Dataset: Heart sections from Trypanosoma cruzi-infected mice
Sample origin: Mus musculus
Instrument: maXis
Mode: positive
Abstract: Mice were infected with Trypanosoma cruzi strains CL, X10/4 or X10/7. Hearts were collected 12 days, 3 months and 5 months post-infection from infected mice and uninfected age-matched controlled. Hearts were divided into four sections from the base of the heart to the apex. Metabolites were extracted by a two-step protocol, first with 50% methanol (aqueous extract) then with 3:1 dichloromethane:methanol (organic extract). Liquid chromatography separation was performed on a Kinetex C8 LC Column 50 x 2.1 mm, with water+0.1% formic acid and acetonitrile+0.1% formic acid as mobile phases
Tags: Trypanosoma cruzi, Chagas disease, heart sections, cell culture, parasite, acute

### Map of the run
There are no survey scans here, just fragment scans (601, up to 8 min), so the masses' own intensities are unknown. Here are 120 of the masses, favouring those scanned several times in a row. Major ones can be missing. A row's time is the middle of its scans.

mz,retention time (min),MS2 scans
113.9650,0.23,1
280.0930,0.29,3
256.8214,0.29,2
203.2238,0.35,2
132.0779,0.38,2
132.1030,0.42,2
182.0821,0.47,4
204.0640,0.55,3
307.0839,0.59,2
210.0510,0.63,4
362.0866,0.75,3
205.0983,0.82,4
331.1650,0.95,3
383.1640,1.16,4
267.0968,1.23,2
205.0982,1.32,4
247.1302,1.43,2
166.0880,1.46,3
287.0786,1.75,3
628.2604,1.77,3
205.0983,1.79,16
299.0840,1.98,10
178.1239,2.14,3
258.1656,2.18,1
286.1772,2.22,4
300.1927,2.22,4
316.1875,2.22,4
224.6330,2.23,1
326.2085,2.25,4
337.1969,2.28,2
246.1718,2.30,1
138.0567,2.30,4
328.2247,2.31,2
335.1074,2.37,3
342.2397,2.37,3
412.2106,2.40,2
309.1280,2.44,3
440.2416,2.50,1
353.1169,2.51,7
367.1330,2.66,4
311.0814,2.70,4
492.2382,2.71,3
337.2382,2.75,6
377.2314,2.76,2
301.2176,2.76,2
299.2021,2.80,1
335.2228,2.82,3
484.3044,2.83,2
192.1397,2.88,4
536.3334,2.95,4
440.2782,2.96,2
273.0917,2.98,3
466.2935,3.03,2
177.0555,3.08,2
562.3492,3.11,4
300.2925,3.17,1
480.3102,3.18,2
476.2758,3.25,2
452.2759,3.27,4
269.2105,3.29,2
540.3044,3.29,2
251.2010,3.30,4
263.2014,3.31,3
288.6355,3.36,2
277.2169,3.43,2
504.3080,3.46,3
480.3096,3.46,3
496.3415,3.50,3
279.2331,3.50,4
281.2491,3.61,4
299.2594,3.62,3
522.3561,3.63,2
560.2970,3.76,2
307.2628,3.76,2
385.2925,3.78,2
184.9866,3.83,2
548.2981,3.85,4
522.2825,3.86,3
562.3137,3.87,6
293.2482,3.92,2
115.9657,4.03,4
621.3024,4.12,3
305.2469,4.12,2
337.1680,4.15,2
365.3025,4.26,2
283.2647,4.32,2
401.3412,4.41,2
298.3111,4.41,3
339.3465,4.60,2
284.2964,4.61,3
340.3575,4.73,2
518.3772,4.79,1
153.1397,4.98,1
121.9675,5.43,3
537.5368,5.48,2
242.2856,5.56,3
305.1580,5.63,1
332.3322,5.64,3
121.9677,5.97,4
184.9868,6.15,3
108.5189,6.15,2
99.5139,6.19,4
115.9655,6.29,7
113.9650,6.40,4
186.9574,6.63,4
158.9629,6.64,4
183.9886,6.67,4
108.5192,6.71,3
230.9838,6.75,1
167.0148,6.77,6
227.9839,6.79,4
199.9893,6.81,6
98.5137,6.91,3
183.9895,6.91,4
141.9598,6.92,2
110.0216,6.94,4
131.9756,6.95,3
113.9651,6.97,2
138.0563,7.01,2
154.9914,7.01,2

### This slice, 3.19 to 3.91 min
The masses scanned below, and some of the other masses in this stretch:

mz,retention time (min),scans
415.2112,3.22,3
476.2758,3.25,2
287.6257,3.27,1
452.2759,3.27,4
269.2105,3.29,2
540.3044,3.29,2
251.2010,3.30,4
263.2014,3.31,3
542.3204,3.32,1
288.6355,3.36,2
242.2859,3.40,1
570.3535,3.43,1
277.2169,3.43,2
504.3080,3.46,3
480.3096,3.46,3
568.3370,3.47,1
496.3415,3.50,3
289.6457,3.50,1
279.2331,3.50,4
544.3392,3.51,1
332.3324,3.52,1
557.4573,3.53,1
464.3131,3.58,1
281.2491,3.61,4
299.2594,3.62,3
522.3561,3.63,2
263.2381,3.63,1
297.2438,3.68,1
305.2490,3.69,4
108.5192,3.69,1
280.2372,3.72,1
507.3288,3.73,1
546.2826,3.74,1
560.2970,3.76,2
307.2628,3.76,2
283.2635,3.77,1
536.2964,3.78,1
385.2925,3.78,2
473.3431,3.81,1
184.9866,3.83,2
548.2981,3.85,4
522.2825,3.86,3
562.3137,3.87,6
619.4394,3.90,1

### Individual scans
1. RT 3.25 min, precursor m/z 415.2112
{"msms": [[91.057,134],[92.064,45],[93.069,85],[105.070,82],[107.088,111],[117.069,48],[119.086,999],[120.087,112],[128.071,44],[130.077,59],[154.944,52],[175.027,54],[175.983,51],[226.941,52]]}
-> The ion is C24H31O6+.
Fragment ions:
119.086: C9H11+
117.069: C9H9+
107.088: C8H11+
105.070: C8H9+
93.069: C7H9+

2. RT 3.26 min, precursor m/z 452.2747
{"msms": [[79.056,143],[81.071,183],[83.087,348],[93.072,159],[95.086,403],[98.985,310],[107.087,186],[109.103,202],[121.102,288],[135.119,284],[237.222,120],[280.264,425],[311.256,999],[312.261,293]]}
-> Tentative composition C21H43NO7P+.
Fragment ions:
280.264: C18H34NO+
237.222: C16H29O+
135.119: C10H15+
121.102: C9H13+
109.103: C8H13+
107.087: C8H11+
98.985: H4O4P+
95.086: C7H11+
93.072: C7H9+
83.087: C6H11+
81.071: C6H9+
79.056: C6H7+

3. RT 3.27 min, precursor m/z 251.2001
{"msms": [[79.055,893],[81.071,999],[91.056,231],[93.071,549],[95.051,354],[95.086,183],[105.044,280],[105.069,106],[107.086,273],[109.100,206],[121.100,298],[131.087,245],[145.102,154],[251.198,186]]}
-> The ion is C16H27O2+.
Fragment ions:
131.087: C10H11+
109.100: C8H13+
107.086: C8H11+
105.069: C8H9+
95.086: C7H11+
95.051: C6H7O+
93.071: C7H9+
91.056: C7H7+
81.071: C6H9+
79.055: C6H7+

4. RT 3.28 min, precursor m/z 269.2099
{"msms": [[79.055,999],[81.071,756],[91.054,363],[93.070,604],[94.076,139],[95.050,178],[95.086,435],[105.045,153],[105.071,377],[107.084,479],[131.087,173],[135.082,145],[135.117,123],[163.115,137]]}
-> Tentative composition C16H29O3+. A better scan would help confirm this.
Fragment ions:
135.117: C10H15+
135.082: C9H11O+
131.087: C10H11+
105.071: C8H9+
95.086: C7H11+
95.050: C6H7O+
93.070: C7H9+
91.054: C7H7+
81.071: C6H9+
79.055: C6H7+

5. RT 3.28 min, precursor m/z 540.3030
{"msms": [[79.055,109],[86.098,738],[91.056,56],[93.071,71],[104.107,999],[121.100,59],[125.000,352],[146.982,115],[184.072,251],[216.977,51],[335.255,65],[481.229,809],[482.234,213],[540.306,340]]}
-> Ion C26H48NNaO7P+, likely [M+Na]+ of C26H48NO7P; structure open.
Fragment ions:
540.306: C26H48NNaO7P+ precursor
146.982: C2H5NaO4P+
104.107: C5H14NO+
93.071: C7H9+
91.056: C7H7+
86.098: C5H12N+
79.055: C6H7+

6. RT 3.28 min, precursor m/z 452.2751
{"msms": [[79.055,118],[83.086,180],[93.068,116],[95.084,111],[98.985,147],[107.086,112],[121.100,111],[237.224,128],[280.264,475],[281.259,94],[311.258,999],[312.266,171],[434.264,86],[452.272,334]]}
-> The ion is C21H43NO7P+. Class: Glycerophospholipids.
Fragment ions:
311.258: C19H35O3+
280.264: C18H34NO+
237.224: C16H29O+
121.100: C9H13+
107.086: C8H11+
98.985: H4O4P+
83.086: C6H11+
79.055: C6H7+

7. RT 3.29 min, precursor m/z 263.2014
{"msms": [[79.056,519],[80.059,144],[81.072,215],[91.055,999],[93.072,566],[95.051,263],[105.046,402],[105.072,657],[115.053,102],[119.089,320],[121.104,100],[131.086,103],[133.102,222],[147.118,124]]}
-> The ion is C17H27O2+.
Fragment ions:
147.118: C11H15+
133.102: C10H13+
131.086: C10H11+
121.104: C9H13+
115.053: C9H7+
105.072: C8H9+
95.051: C6H7O+
93.072: C7H9+
91.055: C7H7+
81.072: C6H9+
79.056: C6H7+

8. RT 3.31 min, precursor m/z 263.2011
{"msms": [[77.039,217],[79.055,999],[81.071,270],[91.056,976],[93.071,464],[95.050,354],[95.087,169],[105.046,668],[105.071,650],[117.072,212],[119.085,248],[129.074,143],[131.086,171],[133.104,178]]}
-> The ion is C17H27O2+.
Fragment ions:
133.104: C10H13+
131.086: C10H11+
119.085: C9H11+
117.072: C9H9+
105.071: C8H9+
95.087: C7H11+
95.050: C6H7O+
93.071: C7H9+
91.056: C7H7+
81.071: C6H9+
79.055: C6H7+
77.039: C6H5+

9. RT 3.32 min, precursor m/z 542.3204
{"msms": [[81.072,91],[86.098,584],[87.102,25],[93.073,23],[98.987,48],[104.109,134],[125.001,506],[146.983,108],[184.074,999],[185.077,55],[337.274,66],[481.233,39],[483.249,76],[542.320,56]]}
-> The ion is C28H49NO7P+. Class: Glycerophospholipids.
Fragment ions:
483.249: C25H40O7P+ loss of C3H9N
337.274: C21H37O3+
184.074: C5H15NO4P+
125.001: C2H6O4P+
104.109: C5H14NO+
86.098: C5H12N+
81.072: C6H9+

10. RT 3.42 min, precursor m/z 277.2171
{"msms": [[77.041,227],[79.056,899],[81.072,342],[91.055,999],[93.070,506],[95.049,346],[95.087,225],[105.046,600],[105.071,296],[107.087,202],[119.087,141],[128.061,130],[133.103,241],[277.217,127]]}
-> The ion is C18H29O2+.
Fragment ions:
277.217: C18H29O2+ precursor
133.103: C10H13+
119.087: C9H11+
107.087: C8H11+
105.071: C8H9+
95.087: C7H11+
95.049: C6H7O+
93.070: C7H9+
91.055: C7H7+
81.072: C6H9+
79.056: C6H7+
77.041: C6H5+

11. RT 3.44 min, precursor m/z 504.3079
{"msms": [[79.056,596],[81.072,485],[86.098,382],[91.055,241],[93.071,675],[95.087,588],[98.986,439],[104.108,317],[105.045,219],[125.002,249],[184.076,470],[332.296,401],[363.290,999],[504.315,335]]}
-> The ion is C25H47NO7P+. Class: Glycerophospholipids.
Fragment ions:
504.315: C25H47NO7P+ precursor
363.290: C23H39O3+
332.296: C22H38NO+
125.002: C2H6O4P+
104.108: C5H14NO+
98.986: H4O4P+
95.087: C7H11+
93.071: C7H9+
91.055: C7H7+
86.098: C5H12N+
81.072: C6H9+
79.056: C6H7+

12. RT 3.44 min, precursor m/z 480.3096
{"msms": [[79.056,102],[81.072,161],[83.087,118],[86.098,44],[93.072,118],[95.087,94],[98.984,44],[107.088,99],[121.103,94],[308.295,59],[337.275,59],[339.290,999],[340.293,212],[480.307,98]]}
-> The ion is C23H47NO7P+. Class: Glycerophospholipids.
Fragment ions:
480.307: C23H47NO7P+ precursor
339.290: C21H39O3+
337.275: C21H37O3+
308.295: C20H38NO+
121.103: C9H13+
98.984: H4O4P+
95.087: C7H11+
93.072: C7H9+
86.098: C5H12N+
83.087: C6H11+
81.072: C6H9+
79.056: C6H7+

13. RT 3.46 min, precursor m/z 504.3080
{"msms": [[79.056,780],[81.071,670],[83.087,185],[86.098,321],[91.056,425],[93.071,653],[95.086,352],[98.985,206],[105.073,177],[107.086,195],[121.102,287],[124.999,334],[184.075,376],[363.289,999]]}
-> The ion is C25H47NO7P+. Class: Glycerophospholipids.
Fragment ions:
363.289: C23H39O3+
124.999: C2H6O4P+
121.102: C9H13+
107.086: C8H11+
98.985: H4O4P+
95.086: C7H11+
93.071: C7H9+
91.056: C7H7+
86.098: C5H12N+
83.087: C6H11+
81.071: C6H9+
79.056: C6H7+

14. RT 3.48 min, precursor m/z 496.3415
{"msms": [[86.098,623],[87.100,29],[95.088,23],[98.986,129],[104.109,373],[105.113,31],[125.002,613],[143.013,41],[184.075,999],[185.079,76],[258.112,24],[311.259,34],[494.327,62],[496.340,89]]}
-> The ion is C24H51NO7P+. Class: Glycerophospholipids.
Fragment ions:
496.340: C24H51NO7P+ precursor
125.002: C2H6O4P+
104.109: C5H14NO+
98.986: H4O4P+
86.098: C5H12N+

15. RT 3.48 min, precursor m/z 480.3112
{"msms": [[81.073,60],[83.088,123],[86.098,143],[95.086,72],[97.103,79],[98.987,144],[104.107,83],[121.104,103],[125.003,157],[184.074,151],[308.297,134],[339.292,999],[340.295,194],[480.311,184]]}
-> The ion is C23H47NO7P+. Class: Glycerophospholipids.
Fragment ions:
480.311: C23H47NO7P+ precursor
339.292: C21H39O3+
308.297: C20H38NO+
184.074: C5H15NO4P+
104.107: C5H14NO+
97.103: C7H13+
95.086: C7H11+
86.098: C5H12N+
83.088: C6H11+

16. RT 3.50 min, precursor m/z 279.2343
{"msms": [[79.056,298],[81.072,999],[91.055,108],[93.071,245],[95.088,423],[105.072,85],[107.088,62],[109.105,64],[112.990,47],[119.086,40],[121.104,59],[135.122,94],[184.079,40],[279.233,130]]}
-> The ion is C18H31O2+. May be an in-source fragment.
Fragment ions:
279.233: C18H31O2+ precursor
105.072: C8H9+
95.088: C7H11+
93.071: C7H9+
91.055: C7H7+
81.072: C6H9+
79.056: C6H7+

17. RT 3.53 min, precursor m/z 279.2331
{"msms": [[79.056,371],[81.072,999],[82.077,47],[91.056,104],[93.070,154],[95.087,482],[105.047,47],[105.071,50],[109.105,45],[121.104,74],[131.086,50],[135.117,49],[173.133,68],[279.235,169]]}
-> The ion is C18H31O2+.
Fragment ions:
279.235: C18H31O2+ precursor
135.117: C10H15+
131.086: C10H11+
121.104: C9H13+
105.071: C8H9+
95.087: C7H11+
93.070: C7H9+
91.056: C7H7+
81.072: C6H9+
79.056: C6H7+

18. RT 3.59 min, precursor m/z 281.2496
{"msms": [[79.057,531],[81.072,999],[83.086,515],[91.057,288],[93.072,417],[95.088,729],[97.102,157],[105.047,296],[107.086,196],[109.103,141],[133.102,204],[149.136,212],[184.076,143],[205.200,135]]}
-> The ion is C18H33O2+.
Fragment ions:
133.102: C10H13+
109.103: C8H13+
107.086: C8H11+
97.102: C7H13+
93.072: C7H9+
83.086: C6H11+
81.072: C6H9+

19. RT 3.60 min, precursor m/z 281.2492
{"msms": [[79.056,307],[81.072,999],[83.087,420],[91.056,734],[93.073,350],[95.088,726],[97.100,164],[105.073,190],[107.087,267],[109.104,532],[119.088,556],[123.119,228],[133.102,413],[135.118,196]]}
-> The ion is C18H33O2+.
Fragment ions:
135.118: C10H15+
133.102: C10H13+
123.119: C9H15+
119.088: C9H11+
109.104: C8H13+
107.087: C8H11+
97.100: C7H13+
95.088: C7H11+
91.056: C7H7+
83.087: C6H11+
81.072: C6H9+
79.056: C6H7+

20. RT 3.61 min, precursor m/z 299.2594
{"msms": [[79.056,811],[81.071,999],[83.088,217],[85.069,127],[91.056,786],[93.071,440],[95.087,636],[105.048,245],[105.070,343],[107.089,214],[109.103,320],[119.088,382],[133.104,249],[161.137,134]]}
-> The ion is C18H35O3+.
Fragment ions:
133.104: C10H13+
119.088: C9H11+
109.103: C8H13+
105.070: C8H9+
95.087: C7H11+
93.071: C7H9+
91.056: C7H7+
83.088: C6H11+
81.071: C6H9+
79.056: C6H7+

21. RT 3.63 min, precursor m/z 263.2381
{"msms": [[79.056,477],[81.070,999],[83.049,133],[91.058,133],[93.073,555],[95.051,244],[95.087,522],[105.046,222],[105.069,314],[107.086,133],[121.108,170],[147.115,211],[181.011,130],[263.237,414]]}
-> The ion is C18H31O+.
Fragment ions:
263.237: C18H31O+ precursor
107.086: C8H11+
105.069: C8H9+
95.087: C7H11+
95.051: C6H7O+
83.049: C5H7O+
81.070: C6H9+
79.056: C6H7+

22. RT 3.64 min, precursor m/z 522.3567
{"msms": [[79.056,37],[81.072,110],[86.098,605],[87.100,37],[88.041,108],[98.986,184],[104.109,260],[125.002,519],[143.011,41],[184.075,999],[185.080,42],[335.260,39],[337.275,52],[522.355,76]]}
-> The ion is C26H53NO7P+. Class: Glycerophospholipids.
Fragment ions:
522.355: C26H53NO7P+ precursor
337.275: C21H37O3+
143.011: C2H8O5P+
125.002: C2H6O4P+
104.109: C5H14NO+
98.986: H4O4P+
88.041: C3H6NO2+
86.098: C5H12N+
81.072: C6H9+

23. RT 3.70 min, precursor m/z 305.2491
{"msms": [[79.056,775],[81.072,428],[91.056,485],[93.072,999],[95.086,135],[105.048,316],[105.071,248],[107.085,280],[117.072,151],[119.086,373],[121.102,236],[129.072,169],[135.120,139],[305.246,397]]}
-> The ion is C20H33O2+.
Fragment ions:
305.246: C20H33O2+ precursor
129.072: C10H9+
121.102: C9H13+
119.086: C9H11+
117.072: C9H9+
107.085: C8H11+
105.071: C8H9+
95.086: C7H11+
93.072: C7H9+
91.056: C7H7+
81.072: C6H9+
79.056: C6H7+

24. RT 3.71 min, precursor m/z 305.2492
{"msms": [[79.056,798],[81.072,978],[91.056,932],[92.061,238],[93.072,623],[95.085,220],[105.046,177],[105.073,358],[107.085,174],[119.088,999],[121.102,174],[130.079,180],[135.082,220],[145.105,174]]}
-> The ion is C20H33O2+.
Candidates for C20H32O2 [M+H]+, with the chance of each:
Methandriol, CC12CCC(O)CC1=CCC1C2CCC2(C)C1CCC2(C)O, p=0.07
Drostanolone, CC1CC2(C)C(CCC3C4CCC(O)C4(C)CCC32)CC1=O, p=0.05
Epimetendiol, CC12C=CC(O)CC1CCC1C2CCC2(C)C1CCC2(C)O, p=0.04
none of these, p=0.84
Fragment ions:
135.082: C9H11O+
121.102: C9H13+
119.088: C9H11+
107.085: C8H11+
95.085: C7H11+
93.072: C7H9+
91.056: C7H7+
79.056: C6H7+

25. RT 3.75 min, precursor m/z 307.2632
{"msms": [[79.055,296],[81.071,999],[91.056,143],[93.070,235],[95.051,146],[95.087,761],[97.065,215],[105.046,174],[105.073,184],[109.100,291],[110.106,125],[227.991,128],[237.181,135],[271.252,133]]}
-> The ion is C20H35O2+.
Fragment ions:
109.100: C8H13+
97.065: C6H9O+
95.087: C7H11+
95.051: C6H7O+
93.070: C7H9+
91.056: C7H7+
81.071: C6H9+
79.055: C6H7+

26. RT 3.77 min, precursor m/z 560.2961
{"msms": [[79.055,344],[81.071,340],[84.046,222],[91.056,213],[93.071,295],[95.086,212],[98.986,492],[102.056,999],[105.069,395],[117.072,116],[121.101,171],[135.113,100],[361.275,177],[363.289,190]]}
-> Tentative composition C25H48NNaO9P+. This ion alone may not settle the call.
Fragment ions:
117.072: C9H9+
102.056: C4H8NO2+
95.086: C7H11+
93.071: C7H9+
91.056: C7H7+
84.046: C4H6NO+
81.071: C6H9+
79.055: C6H7+

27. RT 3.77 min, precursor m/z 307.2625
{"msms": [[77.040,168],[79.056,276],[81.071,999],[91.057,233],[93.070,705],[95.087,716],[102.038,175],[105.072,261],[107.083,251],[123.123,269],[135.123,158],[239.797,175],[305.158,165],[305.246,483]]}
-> Tentative composition C20H35O2+. Some main peaks are unassigned, so the spectrum may be mixed.

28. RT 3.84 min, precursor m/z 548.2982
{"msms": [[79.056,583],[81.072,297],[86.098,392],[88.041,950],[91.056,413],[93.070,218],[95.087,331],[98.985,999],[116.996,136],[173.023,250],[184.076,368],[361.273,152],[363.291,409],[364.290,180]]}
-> A weak lead: LPS 20:3, C26H46NO9P, [M+H]+.
Fragment ions:
363.291: C23H39O3+
361.273: C23H37O3+
98.985: H4O4P+
95.087: C7H11+
93.070: C7H9+
91.056: C7H7+
88.041: C3H6NO2+
86.098: C5H12N+
79.056: C6H7+

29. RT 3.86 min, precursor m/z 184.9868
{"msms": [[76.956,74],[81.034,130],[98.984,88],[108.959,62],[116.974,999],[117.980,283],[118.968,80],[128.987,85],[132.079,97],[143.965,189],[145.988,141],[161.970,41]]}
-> Reads as inorganic or metal-containing ion. A better scan would help confirm this.

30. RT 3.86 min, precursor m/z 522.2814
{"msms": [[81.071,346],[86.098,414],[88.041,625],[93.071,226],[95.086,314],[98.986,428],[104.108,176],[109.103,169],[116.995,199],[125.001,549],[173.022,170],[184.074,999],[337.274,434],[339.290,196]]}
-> A weak lead: LPS 18:2, C24H44NO9P, [M+H]+.
Fragment ions:
339.290: C21H39O3+
337.274: C21H37O3+
184.074: C5H15NO4P+
173.022: C3H10O6P+
125.001: C2H6O4P+
109.103: C8H13+
104.108: C5H14NO+
98.986: H4O4P+
95.086: C7H11+
93.071: C7H9+
88.041: C3H6NO2+
86.098: C5H12N+
81.071: C6H9+

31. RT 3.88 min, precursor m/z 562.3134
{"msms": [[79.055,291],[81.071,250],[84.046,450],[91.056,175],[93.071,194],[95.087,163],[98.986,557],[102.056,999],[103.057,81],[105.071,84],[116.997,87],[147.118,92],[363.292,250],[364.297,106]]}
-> Ion C27H49NO9P+, likely [M+H]+ of C27H48NO9P; structure open. Class: Glycerophospholipids.
Fragment ions:
363.292: C23H39O3+
147.118: C11H15+
105.071: C8H9+
102.056: C4H8NO2+
98.986: H4O4P+
95.087: C7H11+
93.071: C7H9+
91.056: C7H7+
84.046: C4H6NO+
81.071: C6H9+
79.055: C6H7+

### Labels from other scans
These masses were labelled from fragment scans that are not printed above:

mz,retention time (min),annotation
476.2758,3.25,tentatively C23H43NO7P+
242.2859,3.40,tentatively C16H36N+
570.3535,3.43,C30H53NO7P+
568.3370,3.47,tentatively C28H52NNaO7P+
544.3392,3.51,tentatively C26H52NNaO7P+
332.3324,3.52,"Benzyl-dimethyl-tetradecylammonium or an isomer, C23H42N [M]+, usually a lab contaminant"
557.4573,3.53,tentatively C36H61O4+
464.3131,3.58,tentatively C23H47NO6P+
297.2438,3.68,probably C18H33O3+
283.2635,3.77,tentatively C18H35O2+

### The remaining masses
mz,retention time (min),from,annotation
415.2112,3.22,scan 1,C24H31O6+
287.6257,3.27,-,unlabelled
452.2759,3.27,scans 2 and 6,tentatively C21H43NO7P+
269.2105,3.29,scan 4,tentatively C16H29O3+
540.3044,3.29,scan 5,probably C26H48NO7P [M+Na]+
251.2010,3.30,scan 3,C16H27O2+
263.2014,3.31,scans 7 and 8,C17H27O2+
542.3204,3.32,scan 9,C28H49NO7P+
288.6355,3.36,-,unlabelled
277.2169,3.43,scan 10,C18H29O2+
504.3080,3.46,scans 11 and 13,C25H47NO7P+
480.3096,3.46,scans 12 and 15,C23H47NO7P+
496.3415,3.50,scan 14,C24H51NO7P+
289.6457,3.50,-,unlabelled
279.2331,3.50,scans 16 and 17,C18H31O2+
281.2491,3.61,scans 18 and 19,C18H33O2+
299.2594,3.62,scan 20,C18H35O3+
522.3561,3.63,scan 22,C26H53NO7P+
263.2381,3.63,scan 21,C18H31O+
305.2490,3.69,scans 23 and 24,C20H33O2+
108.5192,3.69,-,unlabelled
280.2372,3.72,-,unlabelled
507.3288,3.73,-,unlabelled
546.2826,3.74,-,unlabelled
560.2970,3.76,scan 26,tentatively C25H48NNaO9P+
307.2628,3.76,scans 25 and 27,C20H35O2+
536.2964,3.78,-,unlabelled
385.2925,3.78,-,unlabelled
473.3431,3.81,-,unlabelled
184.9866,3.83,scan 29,probably an inorganic or metal-containing ion
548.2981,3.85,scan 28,"tentatively LPS 20:3, C26H46NO9P [M+H]+"
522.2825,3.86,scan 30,"tentatively LPS 18:2, C24H44NO9P [M+H]+"
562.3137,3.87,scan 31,probably C27H48NO9P [M+H]+
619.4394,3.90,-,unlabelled